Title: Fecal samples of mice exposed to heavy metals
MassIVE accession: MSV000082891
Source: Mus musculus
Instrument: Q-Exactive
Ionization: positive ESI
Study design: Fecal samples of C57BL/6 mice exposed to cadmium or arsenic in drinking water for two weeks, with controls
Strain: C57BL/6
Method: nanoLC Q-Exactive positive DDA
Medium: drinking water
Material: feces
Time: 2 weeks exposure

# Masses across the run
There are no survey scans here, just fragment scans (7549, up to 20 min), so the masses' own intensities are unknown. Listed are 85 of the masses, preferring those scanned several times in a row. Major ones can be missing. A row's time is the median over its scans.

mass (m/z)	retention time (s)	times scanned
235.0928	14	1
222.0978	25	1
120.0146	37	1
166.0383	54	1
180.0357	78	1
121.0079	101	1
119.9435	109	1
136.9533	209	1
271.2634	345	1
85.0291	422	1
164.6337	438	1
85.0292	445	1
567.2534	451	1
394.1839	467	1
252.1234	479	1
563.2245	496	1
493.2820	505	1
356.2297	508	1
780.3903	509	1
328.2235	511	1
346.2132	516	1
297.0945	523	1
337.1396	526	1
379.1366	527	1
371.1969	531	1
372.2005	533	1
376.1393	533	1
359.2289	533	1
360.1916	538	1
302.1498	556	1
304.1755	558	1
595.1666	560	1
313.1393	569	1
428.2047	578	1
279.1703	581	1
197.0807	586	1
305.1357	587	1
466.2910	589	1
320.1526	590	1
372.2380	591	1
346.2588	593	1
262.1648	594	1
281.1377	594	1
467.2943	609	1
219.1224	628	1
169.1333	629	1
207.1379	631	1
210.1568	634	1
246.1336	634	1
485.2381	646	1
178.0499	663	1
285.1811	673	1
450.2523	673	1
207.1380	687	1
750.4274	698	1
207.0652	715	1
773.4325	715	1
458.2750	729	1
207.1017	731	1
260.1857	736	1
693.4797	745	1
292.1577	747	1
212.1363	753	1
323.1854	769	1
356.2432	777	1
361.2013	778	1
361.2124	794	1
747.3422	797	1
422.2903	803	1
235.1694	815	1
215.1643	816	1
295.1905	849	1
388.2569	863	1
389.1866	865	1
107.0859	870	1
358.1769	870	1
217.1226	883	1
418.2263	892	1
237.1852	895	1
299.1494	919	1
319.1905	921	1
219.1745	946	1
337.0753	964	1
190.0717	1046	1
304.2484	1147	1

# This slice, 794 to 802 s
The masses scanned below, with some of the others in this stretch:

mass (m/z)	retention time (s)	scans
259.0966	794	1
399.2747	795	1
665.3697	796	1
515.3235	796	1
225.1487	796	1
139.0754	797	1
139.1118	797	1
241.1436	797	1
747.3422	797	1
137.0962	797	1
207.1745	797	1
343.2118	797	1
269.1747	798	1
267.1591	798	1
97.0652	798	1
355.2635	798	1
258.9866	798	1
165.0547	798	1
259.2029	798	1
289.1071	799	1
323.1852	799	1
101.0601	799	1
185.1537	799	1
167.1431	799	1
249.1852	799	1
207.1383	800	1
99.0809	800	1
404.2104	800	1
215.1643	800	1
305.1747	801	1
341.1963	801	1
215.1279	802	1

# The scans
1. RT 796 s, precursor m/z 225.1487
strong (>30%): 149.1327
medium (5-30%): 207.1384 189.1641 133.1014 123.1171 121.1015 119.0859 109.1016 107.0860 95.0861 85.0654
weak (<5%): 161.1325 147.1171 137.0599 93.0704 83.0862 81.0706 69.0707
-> Ion formula C13H21O3+; adduct and structure open.
Fragment ions:
- 69.0707: C5H9+
- 83.0862: C6H11+
- 85.0654: C5H9O+
- 95.0861: C7H11+
- 107.0860: C8H11+
- 109.1016: C8H13+
- 119.0859: C9H11+
- 121.1015: C9H13+
- 123.1171: C9H15+
- 133.1014: C10H13+
- 137.0599: C8H9O2+
- 147.1171: C11H15+
- 149.1327: C11H17+
- 161.1325: C12H17+
- 207.1384: C13H19O2+

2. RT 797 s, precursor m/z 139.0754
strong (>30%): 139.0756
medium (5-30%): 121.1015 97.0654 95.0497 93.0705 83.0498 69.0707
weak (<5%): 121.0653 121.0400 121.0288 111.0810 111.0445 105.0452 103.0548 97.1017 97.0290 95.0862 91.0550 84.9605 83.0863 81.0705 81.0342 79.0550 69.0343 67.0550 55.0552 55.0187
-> Ion formula C8H11O2+; adduct and structure open.
Fragment ions:
- 55.0187: C3H3O+
- 55.0552: C4H7+
- 67.0550: C5H7+
- 69.0343: C4H5O+
- 69.0707: C5H9+
- 79.0550: C6H7+
- 81.0342: C5H5O+
- 81.0705: C6H9+
- 83.0498: C5H7O+
- 83.0863: C6H11+
- 91.0550: C7H7+
- 93.0705: C7H9+
- 95.0497: C6H7O+
- 95.0862: C7H11+
- 97.0290: C5H5O2+
- 97.0654: C6H9O+
- 103.0548: C8H7+
- 111.0445: C6H7O2+
- 111.0810: C7H11O+
- 121.0653: C8H9O+
- 139.0756: C8H11O2+ (precursor)

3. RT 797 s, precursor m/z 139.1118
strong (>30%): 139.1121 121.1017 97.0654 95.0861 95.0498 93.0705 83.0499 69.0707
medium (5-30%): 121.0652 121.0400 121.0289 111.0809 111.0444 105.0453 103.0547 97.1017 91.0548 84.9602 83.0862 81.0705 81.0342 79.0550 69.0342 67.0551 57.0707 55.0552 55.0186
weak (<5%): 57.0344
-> Ion formula C9H15O+; adduct and structure open.
Fragment ions:
- 55.0186: C3H3O+
- 55.0552: C4H7+
- 57.0707: C4H9+
- 67.0551: C5H7+
- 69.0342: C4H5O+
- 69.0707: C5H9+
- 79.0550: C6H7+
- 81.0342: C5H5O+
- 81.0705: C6H9+
- 83.0499: C5H7O+
- 83.0862: C6H11+
- 91.0548: C7H7+
- 93.0705: C7H9+
- 95.0498: C6H7O+
- 95.0861: C7H11+
- 97.0654: C6H9O+
- 97.1017: C7H13+
- 111.0809: C7H11O+
- 121.1017: C9H13+
- 139.1121: C9H15O+ (precursor)

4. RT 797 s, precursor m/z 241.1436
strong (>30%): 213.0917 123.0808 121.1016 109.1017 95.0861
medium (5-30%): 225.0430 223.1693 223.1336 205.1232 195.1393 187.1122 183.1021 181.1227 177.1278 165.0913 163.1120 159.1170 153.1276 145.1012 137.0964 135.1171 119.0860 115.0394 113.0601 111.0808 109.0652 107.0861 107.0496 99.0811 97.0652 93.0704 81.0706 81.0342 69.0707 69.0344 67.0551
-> C13H21O4+; most likely C13H20O4 as [M+H]+. No structure assigned.
Fragment ions:
- 67.0551: C5H7+
- 69.0344: C4H5O+
- 69.0707: C5H9+
- 81.0342: C5H5O+
- 81.0706: C6H9+
- 93.0704: C7H9+
- 95.0861: C7H11+
- 97.0652: C6H9O+
- 99.0811: C6H11O+
- 107.0496: C7H7O+
- 107.0861: C8H11+
- 109.0652: C7H9O+
- 109.1017: C8H13+
- 111.0808: C7H11O+
- 113.0601: C6H9O2+
- 115.0394: C5H7O3+
- 119.0860: C9H11+
- 121.1016: C9H13+
- 123.0808: C8H11O+
- 135.1171: C10H15+
- 137.0964: C9H13O+
- 145.1012: C11H13+
- 153.1276: C10H17O+
- 159.1170: C12H15+
- 163.1120: C11H15O+
- 165.0913: C10H13O2+
- 177.1278: C12H17O+
- 181.1227: C11H17O2+
- 183.1021: C10H15O3+
- 187.1122: C13H15O+
- 195.1393: C12H19O2+
- 205.1232: C13H17O2+
- 223.1336: C13H19O3+

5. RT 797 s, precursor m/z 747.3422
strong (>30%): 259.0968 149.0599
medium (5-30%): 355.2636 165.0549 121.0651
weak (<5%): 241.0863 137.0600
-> Tentative formulas, best first: C35H55O17+ 0.54. Top candidate: [M+H]+ of C35H54O17. Assuming C35H55O17+: fragment formulas: 355.2636 C24H35O2+, 259.0968 C15H15O4+, 241.0863 C15H13O3+, 165.0549 C9H9O3+, 149.0599 C9H9O2+, 137.0600 C8H9O2+, 121.0651 C8H9O+.

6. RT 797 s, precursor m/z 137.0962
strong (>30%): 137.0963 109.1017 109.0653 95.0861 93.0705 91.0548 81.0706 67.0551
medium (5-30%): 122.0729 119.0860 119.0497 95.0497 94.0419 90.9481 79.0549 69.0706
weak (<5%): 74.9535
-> Ion formula C9H13O+; adduct and structure open.
Fragment ions:
- 67.0551: C5H7+
- 69.0706: C5H9+
- 79.0549: C6H7+
- 81.0706: C6H9+
- 91.0548: C7H7+
- 93.0705: C7H9+
- 95.0497: C6H7O+
- 95.0861: C7H11+
- 109.0653: C7H9O+
- 109.1017: C8H13+
- 119.0860: C9H11+
- 137.0963: C9H13O+ (precursor)

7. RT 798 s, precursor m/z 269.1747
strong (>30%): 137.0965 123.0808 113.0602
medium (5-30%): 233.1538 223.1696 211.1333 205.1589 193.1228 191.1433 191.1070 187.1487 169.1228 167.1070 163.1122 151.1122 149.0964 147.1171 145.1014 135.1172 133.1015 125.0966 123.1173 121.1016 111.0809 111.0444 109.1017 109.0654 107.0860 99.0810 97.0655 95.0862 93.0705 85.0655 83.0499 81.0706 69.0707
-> Ion formula C15H25O4+; adduct and structure open.
Fragment ions:
- 69.0707: C5H9+
- 81.0706: C6H9+
- 83.0499: C5H7O+
- 85.0655: C5H9O+
- 93.0705: C7H9+
- 95.0862: C7H11+
- 97.0655: C6H9O+
- 99.0810: C6H11O+
- 107.0860: C8H11+
- 109.0654: C7H9O+
- 109.1017: C8H13+
- 111.0444: C6H7O2+
- 111.0809: C7H11O+
- 113.0602: C6H9O2+
- 121.1016: C9H13+
- 123.0808: C8H11O+
- 123.1173: C9H15+
- 125.0966: C8H13O+
- 133.1015: C10H13+
- 135.1172: C10H15+
- 137.0965: C9H13O+
- 145.1014: C11H13+
- 147.1171: C11H15+
- 149.0964: C10H13O+
- 151.1122: C10H15O+
- 163.1122: C11H15O+
- 167.1070: C10H15O2+
- 169.1228: C10H17O2+
- 187.1487: C14H19+
- 191.1070: C12H15O2+
- 191.1433: C13H19O+
- 193.1228: C12H17O2+
- 205.1589: C14H21O+
- 211.1333: C12H19O3+
- 223.1696: C14H23O2+
- 233.1538: C15H21O2+

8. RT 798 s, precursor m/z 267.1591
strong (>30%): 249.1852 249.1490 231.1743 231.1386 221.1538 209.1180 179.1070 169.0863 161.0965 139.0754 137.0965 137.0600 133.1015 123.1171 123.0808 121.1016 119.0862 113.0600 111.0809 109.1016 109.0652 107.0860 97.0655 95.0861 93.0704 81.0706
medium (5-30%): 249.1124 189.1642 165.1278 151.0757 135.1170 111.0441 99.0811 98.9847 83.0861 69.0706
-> Ion formula C15H23O4+; adduct and structure open.
Fragment ions:
- 69.0706: C5H9+
- 81.0706: C6H9+
- 83.0861: C6H11+
- 93.0704: C7H9+
- 95.0861: C7H11+
- 97.0655: C6H9O+
- 99.0811: C6H11O+
- 107.0860: C8H11+
- 109.0652: C7H9O+
- 109.1016: C8H13+
- 111.0441: C6H7O2+
- 111.0809: C7H11O+
- 113.0600: C6H9O2+
- 119.0862: C9H11+
- 121.1016: C9H13+
- 123.0808: C8H11O+
- 123.1171: C9H15+
- 133.1015: C10H13+
- 135.1170: C10H15+
- 137.0600: C8H9O2+
- 137.0965: C9H13O+
- 139.0754: C8H11O2+
- 151.0757: C9H11O2+
- 161.0965: C11H13O+
- 165.1278: C11H17O+
- 169.0863: C9H13O3+
- 179.1070: C11H15O2+
- 189.1642: C14H21+
- 209.1180: C12H17O3+
- 221.1538: C14H21O2+
- 231.1386: C15H19O2+
- 249.1490: C15H21O3+

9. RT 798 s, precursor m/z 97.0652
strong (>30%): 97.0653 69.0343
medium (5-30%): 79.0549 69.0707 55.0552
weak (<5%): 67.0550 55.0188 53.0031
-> Ion formula C6H9O+; adduct and structure open.
Fragment ions:
- 53.0031: C3HO+
- 55.0188: C3H3O+
- 55.0552: C4H7+
- 67.0550: C5H7+
- 69.0343: C4H5O+
- 69.0707: C5H9+
- 79.0549: C6H7+
- 97.0653: C6H9O+ (precursor)

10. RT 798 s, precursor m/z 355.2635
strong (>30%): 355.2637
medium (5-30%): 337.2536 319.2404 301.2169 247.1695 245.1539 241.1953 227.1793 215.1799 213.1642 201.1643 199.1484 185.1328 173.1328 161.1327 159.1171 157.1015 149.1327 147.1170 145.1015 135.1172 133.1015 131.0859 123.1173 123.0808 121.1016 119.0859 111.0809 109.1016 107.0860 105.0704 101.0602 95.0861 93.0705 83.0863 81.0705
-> Ion formula C24H35O2+; adduct and structure open. Class: Steroids and steroid derivatives. Possibly formed in the source.
Fragment ions:
- 81.0705: C6H9+
- 83.0863: C6H11+
- 93.0705: C7H9+
- 95.0861: C7H11+
- 101.0602: C5H9O2+
- 105.0704: C8H9+
- 107.0860: C8H11+
- 109.1016: C8H13+
- 111.0809: C7H11O+
- 119.0859: C9H11+
- 121.1016: C9H13+
- 123.0808: C8H11O+
- 123.1173: C9H15+
- 131.0859: C10H11+
- 133.1015: C10H13+
- 135.1172: C10H15+
- 145.1015: C11H13+
- 147.1170: C11H15+
- 149.1327: C11H17+
- 157.1015: C12H13+
- 159.1171: C12H15+
- 161.1327: C12H17+
- 173.1328: C13H17+
- 185.1328: C14H17+
- 199.1484: C15H19+
- 201.1643: C15H21+
- 213.1642: C16H21+
- 215.1799: C16H23+
- 227.1793: C17H23+
- 241.1953: C18H25+
- 245.1539: C16H21O2+
- 247.1695: C16H23O2+
- 301.2169: C20H29O2+
- 337.2536: C24H33O+
- 355.2637: C24H35O2+ (precursor)

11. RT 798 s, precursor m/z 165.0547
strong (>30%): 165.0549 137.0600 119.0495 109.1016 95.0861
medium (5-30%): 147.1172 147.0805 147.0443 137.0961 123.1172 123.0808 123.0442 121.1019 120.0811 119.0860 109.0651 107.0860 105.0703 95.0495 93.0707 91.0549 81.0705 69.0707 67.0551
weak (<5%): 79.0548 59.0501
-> Ion formula C9H9O3+; adduct and structure open.
Fragment ions:
- 67.0551: C5H7+
- 79.0548: C6H7+
- 81.0705: C6H9+
- 91.0549: C7H7+
- 93.0707: C7H9+
- 95.0495: C6H7O+
- 109.0651: C7H9O+
- 119.0495: C8H7O+
- 123.0442: C7H7O2+
- 137.0600: C8H9O2+
- 147.0443: C9H7O2+
- 165.0549: C9H9O3+ (precursor)

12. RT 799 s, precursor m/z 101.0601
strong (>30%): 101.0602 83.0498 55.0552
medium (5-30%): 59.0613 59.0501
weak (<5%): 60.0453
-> Ion formula C5H9O2+; adduct and structure open. Class: Lactones.
Fragment ions:
- 55.0552: C4H7+
- 59.0501: C3H7O+
- 83.0498: C5H7O+
- 101.0602: C5H9O2+ (precursor)

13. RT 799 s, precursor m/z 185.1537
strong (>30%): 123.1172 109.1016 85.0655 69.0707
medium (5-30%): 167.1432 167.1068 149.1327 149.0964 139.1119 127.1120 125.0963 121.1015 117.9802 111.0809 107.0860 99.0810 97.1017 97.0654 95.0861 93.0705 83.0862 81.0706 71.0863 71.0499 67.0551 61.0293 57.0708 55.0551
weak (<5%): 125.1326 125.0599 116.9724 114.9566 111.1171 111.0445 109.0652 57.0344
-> C11H21O2+; most likely C11H20O2 as [M+H]+. No structure assigned.
Fragment ions:
- 55.0551: C4H7+
- 57.0344: C3H5O+
- 57.0708: C4H9+
- 61.0293: C2H5O2+
- 67.0551: C5H7+
- 69.0707: C5H9+
- 71.0499: C4H7O+
- 71.0863: C5H11+
- 81.0706: C6H9+
- 83.0862: C6H11+
- 85.0655: C5H9O+
- 93.0705: C7H9+
- 95.0861: C7H11+
- 97.0654: C6H9O+
- 97.1017: C7H13+
- 99.0810: C6H11O+
- 107.0860: C8H11+
- 109.1016: C8H13+
- 111.0809: C7H11O+
- 111.1171: C8H15+
- 121.1015: C9H13+
- 123.1172: C9H15+
- 125.0963: C8H13O+
- 125.1326: C9H17+
- 127.1120: C8H15O+
- 139.1119: C9H15O+
- 149.1327: C11H17+
- 167.1432: C11H19O+

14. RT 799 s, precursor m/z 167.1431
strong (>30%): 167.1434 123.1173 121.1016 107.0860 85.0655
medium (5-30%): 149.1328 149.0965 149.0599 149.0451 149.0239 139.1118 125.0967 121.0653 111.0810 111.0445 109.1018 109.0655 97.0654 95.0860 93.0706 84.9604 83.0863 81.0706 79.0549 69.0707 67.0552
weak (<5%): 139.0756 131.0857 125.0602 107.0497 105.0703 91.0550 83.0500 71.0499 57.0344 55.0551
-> Ion formula C11H19O+; adduct and structure open.
Fragment ions:
- 55.0551: C4H7+
- 57.0344: C3H5O+
- 67.0552: C5H7+
- 69.0707: C5H9+
- 71.0499: C4H7O+
- 79.0549: C6H7+
- 81.0706: C6H9+
- 83.0500: C5H7O+
- 83.0863: C6H11+
- 85.0655: C5H9O+
- 91.0550: C7H7+
- 93.0706: C7H9+
- 95.0860: C7H11+
- 97.0654: C6H9O+
- 105.0703: C8H9+
- 107.0860: C8H11+
- 109.0655: C7H9O+
- 109.1018: C8H13+
- 111.0810: C7H11O+
- 121.1016: C9H13+
- 123.1173: C9H15+
- 125.0967: C8H13O+
- 139.1118: C9H15O+
- 149.1328: C11H17+
- 167.1434: C11H19O+ (precursor)

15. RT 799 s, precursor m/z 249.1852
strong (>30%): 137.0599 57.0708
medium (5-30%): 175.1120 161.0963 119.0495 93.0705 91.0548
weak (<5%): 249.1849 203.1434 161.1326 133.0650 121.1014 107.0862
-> Ion formula C16H25O2+; adduct and structure open.
Fragment ions:
- 57.0708: C4H9+
- 91.0548: C7H7+
- 93.0705: C7H9+
- 119.0495: C8H7O+
- 133.0650: C9H9O+
- 137.0599: C8H9O2+
- 161.0963: C11H13O+
- 175.1120: C12H15O+
- 249.1849: C16H25O2+ (precursor)

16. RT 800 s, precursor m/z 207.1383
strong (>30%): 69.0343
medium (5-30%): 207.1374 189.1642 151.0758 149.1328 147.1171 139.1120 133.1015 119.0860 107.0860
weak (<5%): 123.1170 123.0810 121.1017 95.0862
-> Ion formula C13H19O2+; adduct and structure open.
Fragment ions:
- 69.0343: C4H5O+
- 107.0860: C8H11+
- 119.0860: C9H11+
- 133.1015: C10H13+
- 139.1120: C9H15O+
- 147.1171: C11H15+
- 149.1328: C11H17+
- 151.0758: C9H11O2+
- 207.1374: C13H19O2+ (precursor)

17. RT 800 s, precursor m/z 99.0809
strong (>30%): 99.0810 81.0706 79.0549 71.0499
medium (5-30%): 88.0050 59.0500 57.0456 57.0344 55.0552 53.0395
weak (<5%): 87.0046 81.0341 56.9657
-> Ion formula C6H11O+; adduct and structure open.
Fragment ions:
- 53.0395: C4H5+
- 55.0552: C4H7+
- 57.0344: C3H5O+
- 59.0500: C3H7O+
- 71.0499: C4H7O+
- 81.0706: C6H9+
- 99.0810: C6H11O+ (precursor)

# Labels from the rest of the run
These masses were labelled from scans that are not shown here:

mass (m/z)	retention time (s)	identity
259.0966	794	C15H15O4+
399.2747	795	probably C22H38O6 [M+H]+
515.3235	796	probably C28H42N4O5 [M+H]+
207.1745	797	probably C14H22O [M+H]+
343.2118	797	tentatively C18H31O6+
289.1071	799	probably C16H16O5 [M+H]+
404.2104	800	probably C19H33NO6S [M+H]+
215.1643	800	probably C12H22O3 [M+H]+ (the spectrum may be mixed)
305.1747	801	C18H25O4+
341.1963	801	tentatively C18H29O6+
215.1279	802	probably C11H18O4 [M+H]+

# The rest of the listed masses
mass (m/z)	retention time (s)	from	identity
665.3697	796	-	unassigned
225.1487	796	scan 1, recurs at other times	C13H21O3+ (perhaps background, or a peak's tail)
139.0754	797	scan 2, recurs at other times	C8H11O2+ (perhaps background, or a peak's tail)
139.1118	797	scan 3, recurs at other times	C9H15O+ (perhaps background, or a peak's tail)
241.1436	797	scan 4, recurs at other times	probably C13H20O4 [M+H]+ (perhaps background, or a peak's tail)
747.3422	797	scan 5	unassigned
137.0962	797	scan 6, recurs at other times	C9H13O+ (perhaps background, or a peak's tail)
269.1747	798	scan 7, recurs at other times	C15H25O4+ (perhaps background, or a peak's tail)
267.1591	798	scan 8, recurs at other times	C15H23O4+ (perhaps background, or a peak's tail)
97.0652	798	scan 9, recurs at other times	C6H9O+ (perhaps background, or a peak's tail)
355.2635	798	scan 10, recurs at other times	C24H35O2+ (perhaps background, or a peak's tail)
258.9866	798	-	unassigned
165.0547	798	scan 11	C9H9O3+
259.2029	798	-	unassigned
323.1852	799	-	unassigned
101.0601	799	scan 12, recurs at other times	C5H9O2+ (perhaps background, or a peak's tail)
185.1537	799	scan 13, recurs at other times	probably C11H20O2 [M+H]+ (perhaps background, or a peak's tail)
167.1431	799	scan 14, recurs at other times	C11H19O+ (perhaps background, or a peak's tail)
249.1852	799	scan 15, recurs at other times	C16H25O2+ (perhaps background, or a peak's tail)
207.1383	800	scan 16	C13H19O2+
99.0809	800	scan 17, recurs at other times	C6H11O+ (perhaps background, or a peak's tail)